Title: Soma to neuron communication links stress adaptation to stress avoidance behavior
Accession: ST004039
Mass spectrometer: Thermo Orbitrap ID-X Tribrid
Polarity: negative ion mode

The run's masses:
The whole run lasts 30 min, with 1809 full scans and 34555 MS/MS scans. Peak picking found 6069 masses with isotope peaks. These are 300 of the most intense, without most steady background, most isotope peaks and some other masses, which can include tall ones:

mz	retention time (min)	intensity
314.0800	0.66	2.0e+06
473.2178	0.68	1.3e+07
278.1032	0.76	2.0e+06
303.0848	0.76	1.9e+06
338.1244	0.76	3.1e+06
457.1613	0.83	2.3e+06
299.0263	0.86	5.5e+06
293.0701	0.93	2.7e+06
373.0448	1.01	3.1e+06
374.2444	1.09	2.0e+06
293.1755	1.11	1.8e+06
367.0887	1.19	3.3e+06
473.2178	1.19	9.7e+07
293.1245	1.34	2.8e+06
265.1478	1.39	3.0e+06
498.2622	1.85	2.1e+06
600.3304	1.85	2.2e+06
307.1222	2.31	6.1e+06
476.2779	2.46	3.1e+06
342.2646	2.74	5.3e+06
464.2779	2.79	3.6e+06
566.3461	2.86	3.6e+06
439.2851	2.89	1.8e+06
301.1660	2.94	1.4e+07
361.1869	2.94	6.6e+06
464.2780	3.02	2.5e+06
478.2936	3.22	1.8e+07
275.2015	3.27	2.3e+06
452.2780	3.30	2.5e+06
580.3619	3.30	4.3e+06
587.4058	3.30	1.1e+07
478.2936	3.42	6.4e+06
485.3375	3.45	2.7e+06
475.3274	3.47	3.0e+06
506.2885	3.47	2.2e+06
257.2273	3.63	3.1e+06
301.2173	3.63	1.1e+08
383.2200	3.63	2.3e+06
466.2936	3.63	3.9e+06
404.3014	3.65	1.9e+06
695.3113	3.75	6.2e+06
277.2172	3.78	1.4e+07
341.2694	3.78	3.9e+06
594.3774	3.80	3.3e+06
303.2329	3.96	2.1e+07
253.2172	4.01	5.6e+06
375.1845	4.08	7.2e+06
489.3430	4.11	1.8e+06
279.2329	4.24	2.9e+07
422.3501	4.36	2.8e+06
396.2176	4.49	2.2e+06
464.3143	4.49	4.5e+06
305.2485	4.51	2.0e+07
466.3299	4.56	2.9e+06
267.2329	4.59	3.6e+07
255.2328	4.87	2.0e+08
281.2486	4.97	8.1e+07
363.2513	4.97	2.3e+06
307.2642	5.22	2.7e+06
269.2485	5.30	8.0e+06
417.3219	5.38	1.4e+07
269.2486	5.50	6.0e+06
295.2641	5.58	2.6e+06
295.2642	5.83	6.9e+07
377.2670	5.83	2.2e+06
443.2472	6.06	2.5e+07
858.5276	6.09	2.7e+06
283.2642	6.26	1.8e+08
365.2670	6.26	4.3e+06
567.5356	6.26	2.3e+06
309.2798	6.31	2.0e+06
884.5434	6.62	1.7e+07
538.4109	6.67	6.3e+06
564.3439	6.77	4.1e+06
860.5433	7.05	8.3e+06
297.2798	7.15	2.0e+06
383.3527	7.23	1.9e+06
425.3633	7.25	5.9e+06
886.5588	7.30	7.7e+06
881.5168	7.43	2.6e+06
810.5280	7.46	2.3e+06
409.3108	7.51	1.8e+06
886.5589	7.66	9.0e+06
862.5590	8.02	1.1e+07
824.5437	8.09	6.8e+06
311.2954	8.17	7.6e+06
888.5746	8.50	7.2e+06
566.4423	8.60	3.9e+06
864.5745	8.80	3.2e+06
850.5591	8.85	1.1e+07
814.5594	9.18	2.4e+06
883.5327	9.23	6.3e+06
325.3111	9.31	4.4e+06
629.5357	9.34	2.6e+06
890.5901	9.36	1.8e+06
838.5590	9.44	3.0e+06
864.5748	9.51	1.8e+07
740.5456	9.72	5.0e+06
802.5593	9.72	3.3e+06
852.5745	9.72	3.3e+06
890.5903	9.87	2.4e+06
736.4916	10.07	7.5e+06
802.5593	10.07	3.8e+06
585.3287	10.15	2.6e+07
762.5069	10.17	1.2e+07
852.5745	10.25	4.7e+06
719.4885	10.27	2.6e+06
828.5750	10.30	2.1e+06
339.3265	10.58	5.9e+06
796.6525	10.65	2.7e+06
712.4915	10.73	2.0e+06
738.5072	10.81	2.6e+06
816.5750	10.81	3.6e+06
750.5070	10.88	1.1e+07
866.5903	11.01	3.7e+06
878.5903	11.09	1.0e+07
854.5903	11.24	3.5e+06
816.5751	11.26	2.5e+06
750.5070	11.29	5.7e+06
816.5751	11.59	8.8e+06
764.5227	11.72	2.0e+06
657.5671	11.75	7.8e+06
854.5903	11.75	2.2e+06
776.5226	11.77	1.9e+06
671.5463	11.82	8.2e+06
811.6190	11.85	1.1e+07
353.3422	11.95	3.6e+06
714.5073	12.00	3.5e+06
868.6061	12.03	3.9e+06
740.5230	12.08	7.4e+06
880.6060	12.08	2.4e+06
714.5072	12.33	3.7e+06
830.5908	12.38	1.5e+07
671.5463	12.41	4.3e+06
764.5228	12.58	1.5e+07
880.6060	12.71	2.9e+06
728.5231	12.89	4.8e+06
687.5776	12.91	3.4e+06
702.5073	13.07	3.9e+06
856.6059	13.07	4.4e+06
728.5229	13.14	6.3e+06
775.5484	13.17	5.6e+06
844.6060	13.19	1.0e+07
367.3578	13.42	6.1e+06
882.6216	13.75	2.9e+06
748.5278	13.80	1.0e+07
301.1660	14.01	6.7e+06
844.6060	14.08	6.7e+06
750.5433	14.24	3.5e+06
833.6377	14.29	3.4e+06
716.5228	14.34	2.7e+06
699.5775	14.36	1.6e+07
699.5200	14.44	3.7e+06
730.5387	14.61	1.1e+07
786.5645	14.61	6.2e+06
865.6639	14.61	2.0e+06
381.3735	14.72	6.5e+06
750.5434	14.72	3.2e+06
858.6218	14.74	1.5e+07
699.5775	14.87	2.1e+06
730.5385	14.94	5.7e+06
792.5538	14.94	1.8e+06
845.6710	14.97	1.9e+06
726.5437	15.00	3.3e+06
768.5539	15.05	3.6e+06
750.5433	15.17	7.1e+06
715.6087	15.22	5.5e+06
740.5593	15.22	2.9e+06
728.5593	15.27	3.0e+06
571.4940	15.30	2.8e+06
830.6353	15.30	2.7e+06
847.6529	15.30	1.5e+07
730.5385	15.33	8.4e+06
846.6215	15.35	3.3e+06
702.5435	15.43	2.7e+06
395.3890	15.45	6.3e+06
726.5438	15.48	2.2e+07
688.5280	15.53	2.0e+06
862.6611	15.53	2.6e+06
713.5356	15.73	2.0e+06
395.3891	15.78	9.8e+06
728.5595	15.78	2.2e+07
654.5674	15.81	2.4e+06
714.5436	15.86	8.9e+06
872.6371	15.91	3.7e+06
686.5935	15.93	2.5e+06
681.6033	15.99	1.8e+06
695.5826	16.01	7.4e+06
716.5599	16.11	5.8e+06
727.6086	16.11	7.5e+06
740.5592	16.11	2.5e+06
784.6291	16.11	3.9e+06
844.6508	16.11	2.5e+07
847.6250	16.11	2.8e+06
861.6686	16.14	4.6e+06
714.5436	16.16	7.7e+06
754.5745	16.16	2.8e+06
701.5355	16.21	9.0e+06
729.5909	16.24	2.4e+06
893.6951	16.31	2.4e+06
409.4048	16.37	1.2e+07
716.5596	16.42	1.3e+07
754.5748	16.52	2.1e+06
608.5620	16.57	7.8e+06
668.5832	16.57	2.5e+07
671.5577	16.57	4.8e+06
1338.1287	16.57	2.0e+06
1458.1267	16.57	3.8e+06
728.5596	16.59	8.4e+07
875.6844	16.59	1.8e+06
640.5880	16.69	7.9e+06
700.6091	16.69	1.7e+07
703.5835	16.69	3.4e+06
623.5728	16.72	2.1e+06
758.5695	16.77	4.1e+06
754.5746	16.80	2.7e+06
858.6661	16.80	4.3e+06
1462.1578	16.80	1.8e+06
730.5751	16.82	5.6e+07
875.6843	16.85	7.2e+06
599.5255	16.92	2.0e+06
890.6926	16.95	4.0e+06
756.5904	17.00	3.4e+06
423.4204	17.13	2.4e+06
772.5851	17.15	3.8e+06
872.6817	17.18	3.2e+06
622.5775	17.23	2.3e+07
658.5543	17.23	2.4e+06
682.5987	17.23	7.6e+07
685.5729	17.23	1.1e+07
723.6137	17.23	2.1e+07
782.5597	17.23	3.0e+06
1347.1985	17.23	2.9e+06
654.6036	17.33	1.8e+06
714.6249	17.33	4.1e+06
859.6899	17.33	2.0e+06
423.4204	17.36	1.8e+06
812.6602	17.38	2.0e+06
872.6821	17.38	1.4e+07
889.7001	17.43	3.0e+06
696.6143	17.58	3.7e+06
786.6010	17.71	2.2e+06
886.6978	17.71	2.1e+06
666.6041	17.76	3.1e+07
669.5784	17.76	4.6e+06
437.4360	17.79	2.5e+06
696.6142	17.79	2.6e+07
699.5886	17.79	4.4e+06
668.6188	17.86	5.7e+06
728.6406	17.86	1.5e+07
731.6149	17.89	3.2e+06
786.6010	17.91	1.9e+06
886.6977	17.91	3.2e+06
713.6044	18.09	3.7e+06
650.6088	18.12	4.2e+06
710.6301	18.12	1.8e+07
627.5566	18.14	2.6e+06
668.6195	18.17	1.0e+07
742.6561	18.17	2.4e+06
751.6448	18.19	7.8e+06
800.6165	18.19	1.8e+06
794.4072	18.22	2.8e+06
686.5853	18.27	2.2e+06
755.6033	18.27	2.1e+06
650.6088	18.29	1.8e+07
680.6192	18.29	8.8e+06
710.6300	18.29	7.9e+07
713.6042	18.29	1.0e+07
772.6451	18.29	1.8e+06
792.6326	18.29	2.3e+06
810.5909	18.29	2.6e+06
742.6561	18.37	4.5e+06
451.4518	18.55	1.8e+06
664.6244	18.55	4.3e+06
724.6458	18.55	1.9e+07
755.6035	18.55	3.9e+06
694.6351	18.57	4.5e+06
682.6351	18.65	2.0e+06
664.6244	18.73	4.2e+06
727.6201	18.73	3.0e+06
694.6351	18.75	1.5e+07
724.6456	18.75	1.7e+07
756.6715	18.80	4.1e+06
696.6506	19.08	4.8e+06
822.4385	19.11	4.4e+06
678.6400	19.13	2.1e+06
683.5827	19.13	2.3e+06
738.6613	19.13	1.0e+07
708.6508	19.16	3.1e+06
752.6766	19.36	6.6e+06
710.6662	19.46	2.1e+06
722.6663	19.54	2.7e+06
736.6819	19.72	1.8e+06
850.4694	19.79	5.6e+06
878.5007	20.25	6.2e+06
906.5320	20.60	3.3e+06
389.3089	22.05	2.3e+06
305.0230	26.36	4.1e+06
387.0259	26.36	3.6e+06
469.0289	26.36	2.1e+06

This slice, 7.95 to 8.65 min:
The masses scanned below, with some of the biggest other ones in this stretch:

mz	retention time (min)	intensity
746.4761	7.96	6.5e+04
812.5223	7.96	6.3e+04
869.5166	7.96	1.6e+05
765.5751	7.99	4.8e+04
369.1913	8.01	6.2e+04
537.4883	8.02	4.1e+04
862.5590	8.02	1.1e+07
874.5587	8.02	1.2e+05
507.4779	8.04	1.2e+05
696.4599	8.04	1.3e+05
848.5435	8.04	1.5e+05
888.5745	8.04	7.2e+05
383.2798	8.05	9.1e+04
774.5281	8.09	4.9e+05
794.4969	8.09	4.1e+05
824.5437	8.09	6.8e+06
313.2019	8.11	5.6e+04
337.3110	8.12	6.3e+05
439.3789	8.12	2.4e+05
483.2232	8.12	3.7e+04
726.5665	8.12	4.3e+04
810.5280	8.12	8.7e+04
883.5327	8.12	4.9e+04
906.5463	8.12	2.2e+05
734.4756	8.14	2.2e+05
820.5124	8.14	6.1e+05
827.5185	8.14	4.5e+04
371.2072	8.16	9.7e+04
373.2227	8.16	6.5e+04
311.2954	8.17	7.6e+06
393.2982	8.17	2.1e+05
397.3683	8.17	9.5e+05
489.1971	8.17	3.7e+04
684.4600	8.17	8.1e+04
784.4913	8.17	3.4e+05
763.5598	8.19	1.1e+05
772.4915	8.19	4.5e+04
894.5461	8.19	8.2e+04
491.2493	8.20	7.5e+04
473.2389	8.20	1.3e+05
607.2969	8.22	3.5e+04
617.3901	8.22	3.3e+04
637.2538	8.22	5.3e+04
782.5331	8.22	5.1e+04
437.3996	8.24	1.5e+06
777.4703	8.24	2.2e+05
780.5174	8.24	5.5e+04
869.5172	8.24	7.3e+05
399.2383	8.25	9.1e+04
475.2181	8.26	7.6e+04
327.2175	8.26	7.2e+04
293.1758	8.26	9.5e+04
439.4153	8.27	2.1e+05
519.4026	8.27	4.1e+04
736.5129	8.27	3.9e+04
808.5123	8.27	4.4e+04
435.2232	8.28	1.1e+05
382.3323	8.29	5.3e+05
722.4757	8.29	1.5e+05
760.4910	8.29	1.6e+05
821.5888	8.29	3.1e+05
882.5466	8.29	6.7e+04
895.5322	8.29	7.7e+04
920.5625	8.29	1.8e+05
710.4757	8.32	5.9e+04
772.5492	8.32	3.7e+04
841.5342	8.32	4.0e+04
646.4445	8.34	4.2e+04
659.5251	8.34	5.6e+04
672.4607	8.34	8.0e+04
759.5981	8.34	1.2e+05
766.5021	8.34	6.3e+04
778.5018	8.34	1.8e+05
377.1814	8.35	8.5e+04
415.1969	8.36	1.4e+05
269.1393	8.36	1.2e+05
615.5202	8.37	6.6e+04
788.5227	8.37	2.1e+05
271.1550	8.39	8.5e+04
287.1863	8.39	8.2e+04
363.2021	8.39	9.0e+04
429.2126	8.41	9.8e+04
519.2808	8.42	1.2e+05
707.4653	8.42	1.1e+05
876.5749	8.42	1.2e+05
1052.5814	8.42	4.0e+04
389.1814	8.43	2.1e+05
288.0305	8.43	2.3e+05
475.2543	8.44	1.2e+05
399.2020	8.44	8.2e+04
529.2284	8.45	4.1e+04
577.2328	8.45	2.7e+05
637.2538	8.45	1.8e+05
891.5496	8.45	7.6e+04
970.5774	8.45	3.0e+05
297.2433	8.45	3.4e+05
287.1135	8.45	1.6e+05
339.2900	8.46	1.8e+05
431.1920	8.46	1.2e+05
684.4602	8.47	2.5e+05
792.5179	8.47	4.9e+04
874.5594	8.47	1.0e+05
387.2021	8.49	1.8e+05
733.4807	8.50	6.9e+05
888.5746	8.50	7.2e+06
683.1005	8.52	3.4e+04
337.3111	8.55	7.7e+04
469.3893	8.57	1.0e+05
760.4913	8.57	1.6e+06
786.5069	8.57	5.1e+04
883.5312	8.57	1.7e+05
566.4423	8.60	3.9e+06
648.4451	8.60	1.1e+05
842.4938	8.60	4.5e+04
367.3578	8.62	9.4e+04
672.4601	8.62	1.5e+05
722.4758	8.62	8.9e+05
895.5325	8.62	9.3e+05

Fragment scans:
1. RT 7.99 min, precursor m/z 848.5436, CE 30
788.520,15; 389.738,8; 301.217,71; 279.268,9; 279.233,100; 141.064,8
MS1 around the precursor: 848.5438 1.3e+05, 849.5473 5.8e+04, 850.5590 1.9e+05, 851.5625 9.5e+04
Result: Lipid: PC 18:2_20:5 (C46H78NO8P, [M+HCOO]-).
Peak formulas, by exact mass: 279.233 = C18H31O2-; 301.217 = C20H29O2-

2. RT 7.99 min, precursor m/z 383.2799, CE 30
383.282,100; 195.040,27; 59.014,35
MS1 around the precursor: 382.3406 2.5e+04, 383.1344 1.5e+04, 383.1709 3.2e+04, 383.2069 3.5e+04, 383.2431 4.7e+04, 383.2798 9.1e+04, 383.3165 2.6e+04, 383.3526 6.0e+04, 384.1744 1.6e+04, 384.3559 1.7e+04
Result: Tentative composition C22H39O5-. This scan alone may not settle the call. The spectrum may be mixed.
Peak formulas, by exact mass: 59.014 = C2H3O2-; 383.282 = C22H39O5- (precursor)

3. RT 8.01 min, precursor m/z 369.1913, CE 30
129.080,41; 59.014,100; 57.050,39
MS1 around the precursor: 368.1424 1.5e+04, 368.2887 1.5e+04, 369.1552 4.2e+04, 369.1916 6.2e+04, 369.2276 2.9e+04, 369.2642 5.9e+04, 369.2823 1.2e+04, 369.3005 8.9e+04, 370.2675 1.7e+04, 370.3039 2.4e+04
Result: The ion is C19H29O7-. This ion alone may not settle the call.
Peak formulas, by exact mass: 59.014 = C2H3O2-

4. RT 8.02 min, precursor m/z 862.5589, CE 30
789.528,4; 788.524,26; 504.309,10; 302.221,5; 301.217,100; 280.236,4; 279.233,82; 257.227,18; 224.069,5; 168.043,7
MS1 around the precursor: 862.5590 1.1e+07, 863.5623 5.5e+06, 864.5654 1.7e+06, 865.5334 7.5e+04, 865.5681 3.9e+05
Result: The fragments point to phosphatidylcholine: PC 18:2_20:5, C46H78NO8P, [M+CH3COO]-. Chain lengths come from the fragments; sn-positions and double-bond positions are open.
Peak formulas, by exact mass: 168.043 = C4H11NO4P-; 224.069 = C7H15NO5P-; 257.227 = C19H29-; 279.233 = C18H31O2-; 301.217 = C20H29O2-; 504.309 = C25H47NO7P-; 788.524 = C45H75NO8P-

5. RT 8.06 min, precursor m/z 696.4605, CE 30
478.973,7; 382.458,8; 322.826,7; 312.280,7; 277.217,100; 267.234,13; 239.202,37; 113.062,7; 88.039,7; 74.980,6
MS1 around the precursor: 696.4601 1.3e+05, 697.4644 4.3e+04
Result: Tentative composition C38H67NO8P-.
Peak formulas, by exact mass: 113.062 = C6H9O2-; 239.202 = C15H27O2-; 277.217 = C18H29O2-

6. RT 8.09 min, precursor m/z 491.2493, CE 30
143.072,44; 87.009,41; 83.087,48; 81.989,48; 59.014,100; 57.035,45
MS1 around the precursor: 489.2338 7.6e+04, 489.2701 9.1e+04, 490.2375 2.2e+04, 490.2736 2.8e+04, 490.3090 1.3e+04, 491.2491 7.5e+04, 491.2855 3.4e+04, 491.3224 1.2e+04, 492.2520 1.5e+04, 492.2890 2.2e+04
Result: The ion is C23H39O11-. This ion alone may not settle the call.
Peak formulas, by exact mass: 57.035 = C3H5O-; 59.014 = C2H3O2-; 83.087 = C6H11-; 87.009 = C3H3O3-

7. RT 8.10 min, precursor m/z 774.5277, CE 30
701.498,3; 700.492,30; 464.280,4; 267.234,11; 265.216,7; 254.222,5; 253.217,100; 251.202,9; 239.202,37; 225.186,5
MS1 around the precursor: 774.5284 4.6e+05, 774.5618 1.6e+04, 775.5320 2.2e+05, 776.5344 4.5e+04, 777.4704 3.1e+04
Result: phosphatidylcholine; PC 15:1_16:1; C39H74NO8P; [M+CH3COO]-. Chain lengths come from the fragments; sn-positions and double-bond positions are open.
Peak formulas, by exact mass: 225.186 = C14H25O2-; 239.202 = C15H27O2-; 251.202 = C16H27O2-; 253.217 = C16H29O2-; 265.216 = C17H29O2-; 700.492 = C38H71NO8P-

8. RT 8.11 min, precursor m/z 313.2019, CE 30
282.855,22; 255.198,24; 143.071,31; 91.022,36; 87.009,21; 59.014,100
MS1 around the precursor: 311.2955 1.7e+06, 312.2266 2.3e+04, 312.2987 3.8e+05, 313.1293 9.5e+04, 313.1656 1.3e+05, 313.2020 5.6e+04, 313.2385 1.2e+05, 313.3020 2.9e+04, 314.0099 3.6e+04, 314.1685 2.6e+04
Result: Tentative composition C17H29O5-. The spectrum may be mixed.
Peak formulas, by exact mass: 59.014 = C2H3O2-; 87.009 = C3H3O3-; 143.071 = C7H11O3-

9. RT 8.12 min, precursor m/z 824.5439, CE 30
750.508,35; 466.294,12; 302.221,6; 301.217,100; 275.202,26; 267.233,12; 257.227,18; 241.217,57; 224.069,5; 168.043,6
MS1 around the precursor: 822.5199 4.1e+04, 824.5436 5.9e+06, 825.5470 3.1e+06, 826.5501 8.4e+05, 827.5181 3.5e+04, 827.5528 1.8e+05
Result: Lipid: PC 15:0_20:5 (C43H76NO8P, [M+CH3COO]-).
Peak formulas, by exact mass: 168.043 = C4H11NO4P-; 224.069 = C7H15NO5P-; 241.217 = C15H29O2-; 257.227 = C19H29-; 267.233 = C17H31O2-; 275.202 = C18H27O2-; 301.217 = C20H29O2-; 466.294 = C22H45NO7P-; 750.508 = C42H73NO8P-

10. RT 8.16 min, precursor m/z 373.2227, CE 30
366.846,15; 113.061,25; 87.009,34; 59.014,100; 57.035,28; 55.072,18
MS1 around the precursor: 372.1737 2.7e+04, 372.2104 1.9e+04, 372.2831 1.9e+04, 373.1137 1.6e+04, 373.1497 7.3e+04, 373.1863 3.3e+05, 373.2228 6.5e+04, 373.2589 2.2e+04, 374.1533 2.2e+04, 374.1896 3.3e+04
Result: The ion is C19H33O7-.
Peak formulas, by exact mass: 57.035 = C3H5O-; 59.014 = C2H3O2-; 87.009 = C3H3O3-; 113.061 = C6H9O2-

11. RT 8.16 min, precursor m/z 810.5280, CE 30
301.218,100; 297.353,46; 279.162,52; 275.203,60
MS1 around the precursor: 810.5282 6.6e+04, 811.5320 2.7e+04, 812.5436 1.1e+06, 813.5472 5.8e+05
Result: Tentative composition C44H77NO10P-.
Peak formulas, by exact mass: 279.162 = C19H21NO-•; 297.353 = C21H45-; 301.218 = C20H29O2-

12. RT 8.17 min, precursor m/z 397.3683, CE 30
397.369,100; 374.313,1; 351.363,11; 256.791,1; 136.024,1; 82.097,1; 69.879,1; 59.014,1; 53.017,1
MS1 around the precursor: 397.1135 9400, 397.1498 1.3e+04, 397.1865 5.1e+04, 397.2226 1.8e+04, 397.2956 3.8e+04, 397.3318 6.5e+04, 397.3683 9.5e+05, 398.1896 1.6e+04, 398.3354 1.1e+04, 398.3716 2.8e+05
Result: Tentative composition C25H49O3-.
Peak formulas, by exact mass: 59.014 = C2H3O2-; 351.363 = C24H47O-; 397.369 = C25H49O3- (precursor)

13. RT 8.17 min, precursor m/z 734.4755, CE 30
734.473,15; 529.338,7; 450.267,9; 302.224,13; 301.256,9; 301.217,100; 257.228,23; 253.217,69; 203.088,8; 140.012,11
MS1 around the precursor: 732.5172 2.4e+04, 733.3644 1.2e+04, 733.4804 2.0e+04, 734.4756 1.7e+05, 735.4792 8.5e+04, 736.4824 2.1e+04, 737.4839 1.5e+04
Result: phosphatidylethanolamine; PE 16:1_20:5; C41H70NO8P; [M-H]-. Double-bond positions are not determined.
Peak formulas, by exact mass: 140.012 = C2H7NO4P-; 253.217 = C16H29O2-; 257.228 = C19H29-; 301.217 = C20H29O2-; 302.224 = C20H30O2-•; 734.473 = C41H69NO8P- (precursor)

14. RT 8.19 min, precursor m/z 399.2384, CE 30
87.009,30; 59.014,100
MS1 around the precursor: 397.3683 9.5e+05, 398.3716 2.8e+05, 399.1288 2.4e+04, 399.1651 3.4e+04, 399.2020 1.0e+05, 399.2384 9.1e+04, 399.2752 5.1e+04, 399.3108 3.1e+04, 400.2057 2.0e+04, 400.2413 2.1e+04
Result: The ion is C21H35O7-.
Peak formulas, by exact mass: 59.014 = C2H3O2-; 87.009 = C3H3O3-

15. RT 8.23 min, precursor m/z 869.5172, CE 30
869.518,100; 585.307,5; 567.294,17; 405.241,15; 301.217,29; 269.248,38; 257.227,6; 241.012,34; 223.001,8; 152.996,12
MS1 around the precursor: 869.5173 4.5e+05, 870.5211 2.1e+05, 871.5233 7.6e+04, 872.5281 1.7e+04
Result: Fragments are those of a phosphatidylinositol. Mass fits PI 17:0_20:5, C46H79O13P, as [M-H]-.
Peak formulas, by exact mass: 152.996 = C3H6O5P-; 223.001 = C6H8O7P-; 241.012 = C6H10O8P-; 257.227 = C19H29-; 269.248 = C17H33O2-; 301.217 = C20H29O2-; 405.241 = C20H38O6P-; 567.294 = C26H48O11P-; 869.518 = C46H78O13P- (precursor)

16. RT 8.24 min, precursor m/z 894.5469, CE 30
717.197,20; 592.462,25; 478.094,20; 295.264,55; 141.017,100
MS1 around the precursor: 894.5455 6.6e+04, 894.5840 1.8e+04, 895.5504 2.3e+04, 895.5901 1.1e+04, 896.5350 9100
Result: Tentative composition C48H81NO12P-. This ion alone may not settle the call. Much of the strong signal is not assigned to this ion.

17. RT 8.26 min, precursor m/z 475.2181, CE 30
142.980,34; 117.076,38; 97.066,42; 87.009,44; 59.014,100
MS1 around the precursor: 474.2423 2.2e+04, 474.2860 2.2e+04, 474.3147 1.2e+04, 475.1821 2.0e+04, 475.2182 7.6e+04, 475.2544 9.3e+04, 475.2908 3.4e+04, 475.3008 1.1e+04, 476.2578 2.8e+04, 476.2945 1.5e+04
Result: Tentative composition C22H35O11-. This scan alone may not settle the call. The spectrum may be mixed.
Peak formulas, by exact mass: 59.014 = C2H3O2-; 87.009 = C3H3O3-; 97.066 = C6H9O-

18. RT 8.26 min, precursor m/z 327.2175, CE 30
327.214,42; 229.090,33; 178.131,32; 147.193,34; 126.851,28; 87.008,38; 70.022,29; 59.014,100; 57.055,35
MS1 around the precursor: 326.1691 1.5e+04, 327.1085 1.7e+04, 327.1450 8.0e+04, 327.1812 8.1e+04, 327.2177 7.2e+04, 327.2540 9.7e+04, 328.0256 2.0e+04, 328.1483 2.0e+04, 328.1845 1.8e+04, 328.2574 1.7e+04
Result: Tentative composition C18H31O5-. This scan alone may not settle the call. The spectrum may be mixed.

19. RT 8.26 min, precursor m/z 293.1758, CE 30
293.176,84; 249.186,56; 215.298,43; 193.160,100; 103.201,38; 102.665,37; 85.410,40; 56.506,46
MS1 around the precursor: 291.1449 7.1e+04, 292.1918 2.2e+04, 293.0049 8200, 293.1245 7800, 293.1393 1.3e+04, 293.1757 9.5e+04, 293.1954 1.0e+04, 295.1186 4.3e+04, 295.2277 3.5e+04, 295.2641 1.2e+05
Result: The ion is C17H25O4-. This scan alone may not settle the call.

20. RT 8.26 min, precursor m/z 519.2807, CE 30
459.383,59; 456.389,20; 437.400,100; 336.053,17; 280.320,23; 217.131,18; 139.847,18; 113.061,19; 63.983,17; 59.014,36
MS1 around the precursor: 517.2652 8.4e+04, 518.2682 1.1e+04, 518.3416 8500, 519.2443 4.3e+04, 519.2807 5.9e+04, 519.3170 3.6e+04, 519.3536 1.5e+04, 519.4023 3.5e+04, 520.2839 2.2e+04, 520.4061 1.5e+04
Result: Tentative composition C25H43O11-. This ion alone may not settle the call. Much of the strong signal is not assigned to this ion. The spectrum may be mixed.

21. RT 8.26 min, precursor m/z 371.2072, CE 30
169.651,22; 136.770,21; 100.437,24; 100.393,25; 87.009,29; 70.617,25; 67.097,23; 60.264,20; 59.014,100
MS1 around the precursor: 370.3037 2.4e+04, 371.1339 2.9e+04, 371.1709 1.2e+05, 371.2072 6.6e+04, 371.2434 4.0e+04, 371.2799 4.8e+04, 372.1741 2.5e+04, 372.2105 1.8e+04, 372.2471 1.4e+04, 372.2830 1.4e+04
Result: The ion is C19H31O7-. Much of the strong signal is not assigned to this ion. The spectrum may be mixed.

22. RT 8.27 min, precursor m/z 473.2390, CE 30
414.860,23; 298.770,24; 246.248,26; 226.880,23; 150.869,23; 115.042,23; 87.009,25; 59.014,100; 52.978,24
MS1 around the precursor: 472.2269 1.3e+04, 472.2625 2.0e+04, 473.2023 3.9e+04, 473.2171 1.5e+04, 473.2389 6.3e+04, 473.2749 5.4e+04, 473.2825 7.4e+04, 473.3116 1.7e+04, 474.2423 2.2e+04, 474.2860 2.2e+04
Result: Tentative composition C23H37O10-. This ion alone may not settle the call. The spectrum may be mixed.

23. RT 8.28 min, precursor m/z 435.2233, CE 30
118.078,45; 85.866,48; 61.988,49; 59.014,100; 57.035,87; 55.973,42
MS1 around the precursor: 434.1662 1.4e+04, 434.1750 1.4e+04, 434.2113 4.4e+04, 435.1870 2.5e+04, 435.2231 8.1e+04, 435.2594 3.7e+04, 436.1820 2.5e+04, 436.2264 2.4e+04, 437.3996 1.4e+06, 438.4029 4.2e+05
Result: Tentative composition C20H35O10-. This scan alone may not settle the call. The spectrum may be mixed.
Peak formulas, by exact mass: 57.035 = C3H5O-; 59.014 = C2H3O2-; 118.078 = C9H10-•

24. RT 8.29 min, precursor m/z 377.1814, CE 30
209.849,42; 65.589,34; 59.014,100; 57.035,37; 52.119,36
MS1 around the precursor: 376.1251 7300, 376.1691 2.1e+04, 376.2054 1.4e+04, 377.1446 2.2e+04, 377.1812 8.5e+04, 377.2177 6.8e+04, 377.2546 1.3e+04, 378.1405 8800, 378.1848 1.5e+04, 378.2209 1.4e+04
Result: The ion is C17H29O9-. The spectrum may be mixed.
Peak formulas, by exact mass: 57.035 = C3H5O-; 59.014 = C2H3O2-

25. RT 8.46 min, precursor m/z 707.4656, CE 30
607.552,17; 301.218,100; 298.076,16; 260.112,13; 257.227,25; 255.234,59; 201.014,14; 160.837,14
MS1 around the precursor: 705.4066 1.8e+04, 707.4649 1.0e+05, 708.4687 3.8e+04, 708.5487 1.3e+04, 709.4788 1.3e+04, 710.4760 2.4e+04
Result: The ion is C40H68O8P-.

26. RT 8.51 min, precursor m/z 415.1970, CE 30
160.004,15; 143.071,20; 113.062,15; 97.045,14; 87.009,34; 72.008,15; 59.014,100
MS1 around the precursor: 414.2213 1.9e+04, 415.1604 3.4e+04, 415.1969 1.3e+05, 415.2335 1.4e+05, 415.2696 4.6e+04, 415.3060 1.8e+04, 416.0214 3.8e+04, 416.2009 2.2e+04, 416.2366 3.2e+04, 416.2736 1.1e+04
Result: Tentative composition C20H31O9-. The spectrum may be mixed.
Peak formulas, by exact mass: 59.014 = C2H3O2-; 87.009 = C3H3O3-; 113.062 = C6H9O2-; 143.071 = C7H11O3-

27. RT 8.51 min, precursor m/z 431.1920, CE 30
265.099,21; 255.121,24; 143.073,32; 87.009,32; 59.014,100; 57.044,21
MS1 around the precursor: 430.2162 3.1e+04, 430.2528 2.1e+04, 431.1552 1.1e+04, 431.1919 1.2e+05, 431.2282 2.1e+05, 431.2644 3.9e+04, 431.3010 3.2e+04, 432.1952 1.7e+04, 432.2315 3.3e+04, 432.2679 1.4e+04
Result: The ion is C20H31O10-. This scan alone may not settle the call. The spectrum may be mixed.
Peak formulas, by exact mass: 59.014 = C2H3O2-; 87.009 = C3H3O3-

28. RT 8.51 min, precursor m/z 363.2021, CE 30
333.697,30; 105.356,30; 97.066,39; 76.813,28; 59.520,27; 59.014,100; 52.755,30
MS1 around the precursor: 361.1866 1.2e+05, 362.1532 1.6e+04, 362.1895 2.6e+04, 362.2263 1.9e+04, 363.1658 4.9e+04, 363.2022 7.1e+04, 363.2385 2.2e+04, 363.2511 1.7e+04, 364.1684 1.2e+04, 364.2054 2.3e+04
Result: The ion is C17H31O8-. Much of the strong signal is not assigned to this ion. The spectrum may be mixed.

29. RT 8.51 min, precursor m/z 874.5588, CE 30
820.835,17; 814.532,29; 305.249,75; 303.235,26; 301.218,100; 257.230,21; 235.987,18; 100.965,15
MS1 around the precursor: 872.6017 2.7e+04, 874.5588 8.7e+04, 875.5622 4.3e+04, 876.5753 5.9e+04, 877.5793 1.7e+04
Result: A weak lead: PC 40:8, C48H80NO8P, [M+HCOO]-. This scan alone may not settle the call.
Peak formulas, by exact mass: 301.218 = C20H29O2-; 305.249 = C20H33O2-

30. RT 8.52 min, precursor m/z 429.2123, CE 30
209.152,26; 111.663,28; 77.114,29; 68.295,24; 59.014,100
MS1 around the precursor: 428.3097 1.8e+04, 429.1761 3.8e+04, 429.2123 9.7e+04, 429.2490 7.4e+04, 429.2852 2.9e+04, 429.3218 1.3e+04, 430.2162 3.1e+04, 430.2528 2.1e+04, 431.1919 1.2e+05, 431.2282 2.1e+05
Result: The ion is C21H33O9-. This scan alone may not settle the call. Much of the strong signal is not assigned to this ion. The spectrum may be mixed.

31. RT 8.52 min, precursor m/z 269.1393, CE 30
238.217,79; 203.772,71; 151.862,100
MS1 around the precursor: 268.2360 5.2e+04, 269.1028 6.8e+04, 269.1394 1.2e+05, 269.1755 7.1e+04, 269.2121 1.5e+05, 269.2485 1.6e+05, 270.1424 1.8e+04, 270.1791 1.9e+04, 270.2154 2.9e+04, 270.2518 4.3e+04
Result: Tentative composition C14H21O5-. This scan alone may not settle the call. The spectrum may be mixed.

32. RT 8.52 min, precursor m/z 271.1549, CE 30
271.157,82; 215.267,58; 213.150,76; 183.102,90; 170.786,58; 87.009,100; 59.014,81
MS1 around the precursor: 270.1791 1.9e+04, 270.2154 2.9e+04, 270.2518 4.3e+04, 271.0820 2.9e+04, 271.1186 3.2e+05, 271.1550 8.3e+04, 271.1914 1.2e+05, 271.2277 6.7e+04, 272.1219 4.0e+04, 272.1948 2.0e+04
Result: The ion is C14H23O5-. This scan alone may not settle the call. The spectrum may be mixed.
Peak formulas, by exact mass: 59.014 = C2H3O2-; 87.009 = C3H3O3-; 183.102 = C10H15O3-; 213.150 = C12H21O3-; 271.157 = C14H23O5- (precursor)

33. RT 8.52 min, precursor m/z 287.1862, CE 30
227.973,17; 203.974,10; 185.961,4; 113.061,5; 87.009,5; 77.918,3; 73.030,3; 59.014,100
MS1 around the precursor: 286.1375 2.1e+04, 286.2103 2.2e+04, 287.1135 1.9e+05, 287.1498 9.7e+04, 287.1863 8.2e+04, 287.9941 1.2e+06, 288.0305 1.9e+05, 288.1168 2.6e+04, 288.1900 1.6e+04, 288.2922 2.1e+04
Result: Tentative composition C15H27O5-. This ion alone may not settle the call. The spectrum may be mixed.
Peak formulas, by exact mass: 59.014 = C2H3O2-; 87.009 = C3H3O3-; 113.061 = C6H9O2-

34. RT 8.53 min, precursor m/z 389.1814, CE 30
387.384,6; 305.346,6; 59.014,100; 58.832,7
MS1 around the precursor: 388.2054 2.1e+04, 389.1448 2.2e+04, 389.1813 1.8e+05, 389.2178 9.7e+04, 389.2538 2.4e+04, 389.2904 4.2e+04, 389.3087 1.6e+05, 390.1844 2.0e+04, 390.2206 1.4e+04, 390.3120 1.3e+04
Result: Tentative composition C18H29O9-. The spectrum may be mixed.
Peak formulas, by exact mass: 59.014 = C2H3O2-

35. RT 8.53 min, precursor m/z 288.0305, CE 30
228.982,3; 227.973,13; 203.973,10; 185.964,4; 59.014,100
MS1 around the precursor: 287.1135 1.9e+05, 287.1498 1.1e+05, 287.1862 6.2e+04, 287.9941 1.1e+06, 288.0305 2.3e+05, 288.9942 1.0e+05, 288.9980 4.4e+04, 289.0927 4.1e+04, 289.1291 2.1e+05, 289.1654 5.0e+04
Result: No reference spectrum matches. Candidate ion formulas, none certain: C11H12Cl2N3O2-, score 0.14. The spectrum may be mixed.

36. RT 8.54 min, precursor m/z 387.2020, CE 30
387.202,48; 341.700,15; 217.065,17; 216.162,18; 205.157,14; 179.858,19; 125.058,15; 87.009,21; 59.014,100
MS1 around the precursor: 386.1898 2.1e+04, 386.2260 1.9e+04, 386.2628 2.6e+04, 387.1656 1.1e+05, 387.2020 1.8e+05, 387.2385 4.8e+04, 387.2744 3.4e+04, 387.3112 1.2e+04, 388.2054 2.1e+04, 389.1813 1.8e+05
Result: The ion is C19H31O8-. This scan alone may not settle the call. The spectrum may be mixed.
Peak formulas, by exact mass: 59.014 = C2H3O2-; 87.009 = C3H3O3-; 387.202 = C19H31O8- (precursor)

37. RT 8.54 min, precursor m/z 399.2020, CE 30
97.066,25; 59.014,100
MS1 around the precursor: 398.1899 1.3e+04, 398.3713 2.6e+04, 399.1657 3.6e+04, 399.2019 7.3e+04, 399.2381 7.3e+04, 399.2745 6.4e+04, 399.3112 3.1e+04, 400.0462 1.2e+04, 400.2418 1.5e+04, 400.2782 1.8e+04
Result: The ion is C20H31O8-. This scan alone may not settle the call. The spectrum may be mixed.
Peak formulas, by exact mass: 59.014 = C2H3O2-; 97.066 = C6H9O-

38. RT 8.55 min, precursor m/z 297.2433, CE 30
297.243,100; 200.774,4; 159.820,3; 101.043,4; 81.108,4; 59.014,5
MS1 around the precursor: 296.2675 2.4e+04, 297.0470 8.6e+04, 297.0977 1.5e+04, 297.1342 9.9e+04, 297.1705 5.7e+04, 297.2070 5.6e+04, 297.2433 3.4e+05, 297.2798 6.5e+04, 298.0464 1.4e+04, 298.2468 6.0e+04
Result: The ion is C18H33O3-. The spectrum may be mixed.

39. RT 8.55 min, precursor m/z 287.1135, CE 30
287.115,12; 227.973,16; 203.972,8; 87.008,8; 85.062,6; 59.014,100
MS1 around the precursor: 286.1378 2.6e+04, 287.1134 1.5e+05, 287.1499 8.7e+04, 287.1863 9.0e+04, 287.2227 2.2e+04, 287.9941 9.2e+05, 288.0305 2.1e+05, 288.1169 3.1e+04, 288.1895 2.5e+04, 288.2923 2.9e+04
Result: Tentative composition C13H19O7-. The spectrum may be mixed.
Peak formulas, by exact mass: 59.014 = C2H3O2-; 87.008 = C3H3O3-; 287.115 = C13H19O7- (precursor)

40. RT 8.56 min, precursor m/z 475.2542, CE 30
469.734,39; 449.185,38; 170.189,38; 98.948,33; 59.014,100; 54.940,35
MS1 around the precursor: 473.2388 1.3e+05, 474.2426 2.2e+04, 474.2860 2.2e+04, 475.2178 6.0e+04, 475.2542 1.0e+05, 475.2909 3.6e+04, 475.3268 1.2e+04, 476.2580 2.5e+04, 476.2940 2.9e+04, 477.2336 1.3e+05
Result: The ion is C23H39O10-. This scan alone may not settle the call. Much of the strong signal is not assigned to this ion. The spectrum may be mixed.

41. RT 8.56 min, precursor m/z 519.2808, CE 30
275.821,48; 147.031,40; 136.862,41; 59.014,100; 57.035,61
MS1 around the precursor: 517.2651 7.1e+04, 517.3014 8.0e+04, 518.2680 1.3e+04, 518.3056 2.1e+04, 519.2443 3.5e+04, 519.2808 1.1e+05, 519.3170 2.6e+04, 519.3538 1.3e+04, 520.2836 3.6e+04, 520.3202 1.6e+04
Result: Tentative composition C25H43O11-. This scan alone may not settle the call.
Peak formulas, by exact mass: 57.035 = C3H5O-; 59.014 = C2H3O2-

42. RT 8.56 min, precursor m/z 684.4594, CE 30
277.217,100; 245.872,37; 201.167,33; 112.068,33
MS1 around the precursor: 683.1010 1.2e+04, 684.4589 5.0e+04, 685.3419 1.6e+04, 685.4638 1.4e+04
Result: The ion is C37H67NO8P-. This scan alone may not settle the call. Much of the strong signal is not assigned to this ion.

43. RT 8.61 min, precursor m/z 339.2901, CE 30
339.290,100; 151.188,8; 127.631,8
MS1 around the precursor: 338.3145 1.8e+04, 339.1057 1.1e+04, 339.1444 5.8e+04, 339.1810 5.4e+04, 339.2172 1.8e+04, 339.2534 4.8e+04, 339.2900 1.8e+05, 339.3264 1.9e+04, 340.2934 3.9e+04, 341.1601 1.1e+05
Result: Tentative composition C21H39O3-. This scan alone may not settle the call. The spectrum may be mixed.

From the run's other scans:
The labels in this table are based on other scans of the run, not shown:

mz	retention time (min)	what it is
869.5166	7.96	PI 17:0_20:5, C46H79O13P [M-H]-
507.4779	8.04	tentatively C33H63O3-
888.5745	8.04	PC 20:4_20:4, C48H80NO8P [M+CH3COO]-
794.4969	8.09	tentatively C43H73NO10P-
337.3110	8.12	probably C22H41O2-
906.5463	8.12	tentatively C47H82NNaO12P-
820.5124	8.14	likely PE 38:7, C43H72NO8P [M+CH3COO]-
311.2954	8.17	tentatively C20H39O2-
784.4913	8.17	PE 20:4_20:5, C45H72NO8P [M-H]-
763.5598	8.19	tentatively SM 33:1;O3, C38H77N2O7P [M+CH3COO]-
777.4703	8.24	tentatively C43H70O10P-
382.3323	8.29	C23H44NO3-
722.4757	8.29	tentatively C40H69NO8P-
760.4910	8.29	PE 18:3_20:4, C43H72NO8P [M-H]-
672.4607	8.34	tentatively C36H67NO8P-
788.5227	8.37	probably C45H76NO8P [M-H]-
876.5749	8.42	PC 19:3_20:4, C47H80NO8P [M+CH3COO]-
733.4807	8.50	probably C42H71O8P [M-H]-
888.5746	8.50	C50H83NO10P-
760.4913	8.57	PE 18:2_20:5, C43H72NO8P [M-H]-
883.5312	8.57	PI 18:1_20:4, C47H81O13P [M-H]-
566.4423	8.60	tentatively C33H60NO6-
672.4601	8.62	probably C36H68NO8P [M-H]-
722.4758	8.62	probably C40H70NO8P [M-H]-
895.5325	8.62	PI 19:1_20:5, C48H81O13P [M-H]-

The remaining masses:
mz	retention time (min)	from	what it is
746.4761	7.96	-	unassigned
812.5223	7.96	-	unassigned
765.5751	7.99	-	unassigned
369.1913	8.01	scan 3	probably C19H29O7-
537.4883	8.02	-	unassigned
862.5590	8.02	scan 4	PC 18:2_20:5, C46H78NO8P [M+CH3COO]-
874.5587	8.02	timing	probably [M+HCOO]- of the molecule that gives 888.5745 (PC 20:4_20:4)
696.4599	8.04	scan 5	tentatively C38H67NO8P-
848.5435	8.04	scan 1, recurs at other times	PC 18:2_20:5, C46H78NO8P [M+HCOO]- (perhaps background, or a peak's tail)
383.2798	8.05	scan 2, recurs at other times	tentatively C22H39O5- (the spectrum may be mixed) (perhaps background, or a peak's tail)
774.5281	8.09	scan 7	PC 15:1_16:1, C39H74NO8P [M+CH3COO]-
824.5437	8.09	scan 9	PC 15:0_20:5, C43H76NO8P [M+CH3COO]-
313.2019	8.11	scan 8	tentatively C17H29O5- (the spectrum may be mixed)
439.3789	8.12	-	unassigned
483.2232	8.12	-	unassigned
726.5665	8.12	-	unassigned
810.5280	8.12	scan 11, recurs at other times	tentatively C44H77NO10P- (perhaps background, or a peak's tail)
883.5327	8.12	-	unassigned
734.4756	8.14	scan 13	PE 16:1_20:5, C41H70NO8P [M-H]-
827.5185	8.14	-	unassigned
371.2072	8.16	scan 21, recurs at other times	probably C19H31O7- (the spectrum may be mixed) (perhaps background, or a peak's tail)
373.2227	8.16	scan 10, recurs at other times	C19H33O7- (perhaps background, or a peak's tail)
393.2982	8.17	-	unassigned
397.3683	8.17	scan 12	tentatively C25H49O3-
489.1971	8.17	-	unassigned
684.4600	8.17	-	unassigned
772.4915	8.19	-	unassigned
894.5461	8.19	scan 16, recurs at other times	tentatively C48H81NO12P- (the spectrum may be mixed) (perhaps background, or a peak's tail)
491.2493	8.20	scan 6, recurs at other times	probably C23H39O11- (perhaps background, or a peak's tail)
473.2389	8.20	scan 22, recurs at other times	tentatively C23H37O10- (the spectrum may be mixed) (perhaps background, or a peak's tail)
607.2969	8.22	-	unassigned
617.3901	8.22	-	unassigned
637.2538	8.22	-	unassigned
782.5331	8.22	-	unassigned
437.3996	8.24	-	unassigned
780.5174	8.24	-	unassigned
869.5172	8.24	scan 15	PI 17:0_20:5, C46H79O13P [M-H]-
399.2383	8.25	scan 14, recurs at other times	C21H35O7- (perhaps background, or a peak's tail)
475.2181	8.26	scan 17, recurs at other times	tentatively C22H35O11- (the spectrum may be mixed) (perhaps background, or a peak's tail)
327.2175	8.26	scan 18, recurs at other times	tentatively C18H31O5- (the spectrum may be mixed) (perhaps background, or a peak's tail)
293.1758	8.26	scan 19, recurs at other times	probably C17H25O4- (perhaps background, or a peak's tail)
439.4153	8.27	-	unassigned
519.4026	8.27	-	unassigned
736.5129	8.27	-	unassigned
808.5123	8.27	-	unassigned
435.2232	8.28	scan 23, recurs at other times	tentatively C20H35O10- (the spectrum may be mixed) (perhaps background, or a peak's tail)
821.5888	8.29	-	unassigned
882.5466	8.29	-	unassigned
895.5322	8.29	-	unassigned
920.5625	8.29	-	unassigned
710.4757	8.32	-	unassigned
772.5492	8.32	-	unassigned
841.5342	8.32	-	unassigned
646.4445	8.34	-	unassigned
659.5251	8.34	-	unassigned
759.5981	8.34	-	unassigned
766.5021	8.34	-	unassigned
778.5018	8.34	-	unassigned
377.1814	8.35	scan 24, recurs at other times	C17H29O9- (the spectrum may be mixed) (perhaps background, or a peak's tail)
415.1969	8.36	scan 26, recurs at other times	tentatively C20H31O9- (the spectrum may be mixed) (perhaps background, or a peak's tail)
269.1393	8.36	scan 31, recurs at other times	tentatively C14H21O5- (the spectrum may be mixed) (perhaps background, or a peak's tail)
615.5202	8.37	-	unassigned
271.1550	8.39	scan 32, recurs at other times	probably C14H23O5- (the spectrum may be mixed) (perhaps background, or a peak's tail)
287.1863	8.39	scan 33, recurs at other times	tentatively C15H27O5- (the spectrum may be mixed) (perhaps background, or a peak's tail)
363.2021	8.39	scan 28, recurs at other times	probably C17H31O8- (the spectrum may be mixed) (perhaps background, or a peak's tail)
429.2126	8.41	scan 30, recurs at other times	probably C21H33O9- (the spectrum may be mixed) (perhaps background, or a peak's tail)
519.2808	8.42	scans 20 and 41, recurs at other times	tentatively C25H43O11- (the spectrum may be mixed) (perhaps background, or a peak's tail)
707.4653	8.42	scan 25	probably C40H68O8P-
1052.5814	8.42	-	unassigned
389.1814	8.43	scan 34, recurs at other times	tentatively C18H29O9- (the spectrum may be mixed) (perhaps background, or a peak's tail)
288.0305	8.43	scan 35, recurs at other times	unassigned (perhaps background, or a peak's tail)
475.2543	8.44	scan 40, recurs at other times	probably C23H39O10- (the spectrum may be mixed) (perhaps background, or a peak's tail)
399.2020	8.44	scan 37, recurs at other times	probably C20H31O8- (the spectrum may be mixed) (perhaps background, or a peak's tail)
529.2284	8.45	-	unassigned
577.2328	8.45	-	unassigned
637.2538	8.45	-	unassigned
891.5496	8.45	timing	probably [M+NO3]- of the molecule that gives 874.5594 (tentatively PC 40:8)
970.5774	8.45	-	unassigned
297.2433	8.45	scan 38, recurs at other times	probably C18H33O3- (the spectrum may be mixed) (perhaps background, or a peak's tail)
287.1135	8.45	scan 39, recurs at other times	tentatively C13H19O7- (the spectrum may be mixed) (perhaps background, or a peak's tail)
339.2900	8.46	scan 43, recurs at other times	tentatively C21H39O3- (the spectrum may be mixed) (perhaps background, or a peak's tail)
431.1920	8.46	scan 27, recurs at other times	probably C20H31O10- (the spectrum may be mixed) (perhaps background, or a peak's tail)
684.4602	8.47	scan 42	probably C37H67NO8P- (the spectrum may be mixed)
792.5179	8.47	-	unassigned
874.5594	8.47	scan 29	tentatively PC 40:8, C48H80NO8P [M+HCOO]-
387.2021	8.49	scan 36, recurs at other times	probably C19H31O8- (the spectrum may be mixed) (perhaps background, or a peak's tail)
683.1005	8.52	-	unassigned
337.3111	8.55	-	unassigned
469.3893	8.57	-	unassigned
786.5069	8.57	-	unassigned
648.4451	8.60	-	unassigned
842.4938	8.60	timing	probably [M-H+CH3COONa]- of the molecule that gives 760.4913 (PE 18:2_20:5)
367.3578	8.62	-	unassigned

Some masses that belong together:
- At 8.04 min, 2 masses probably come from one molecule, PC 20:4_20:4 (C48H80NO8P): 888.5745 [M+CH3COO]- and 874.5587 [M+HCOO]-.
- At 8.47 min, 2 masses probably come from one molecule, tentatively PC 40:8 (C48H80NO8P): 874.5594 [M+HCOO]- and 891.5496 [M+NO3]-.
- At 8.57 min, 2 masses probably come from one molecule, PE 18:2_20:5 (C43H72NO8P): 760.4913 [M-H]- and 842.4938 [M-H+CH3COONa]-.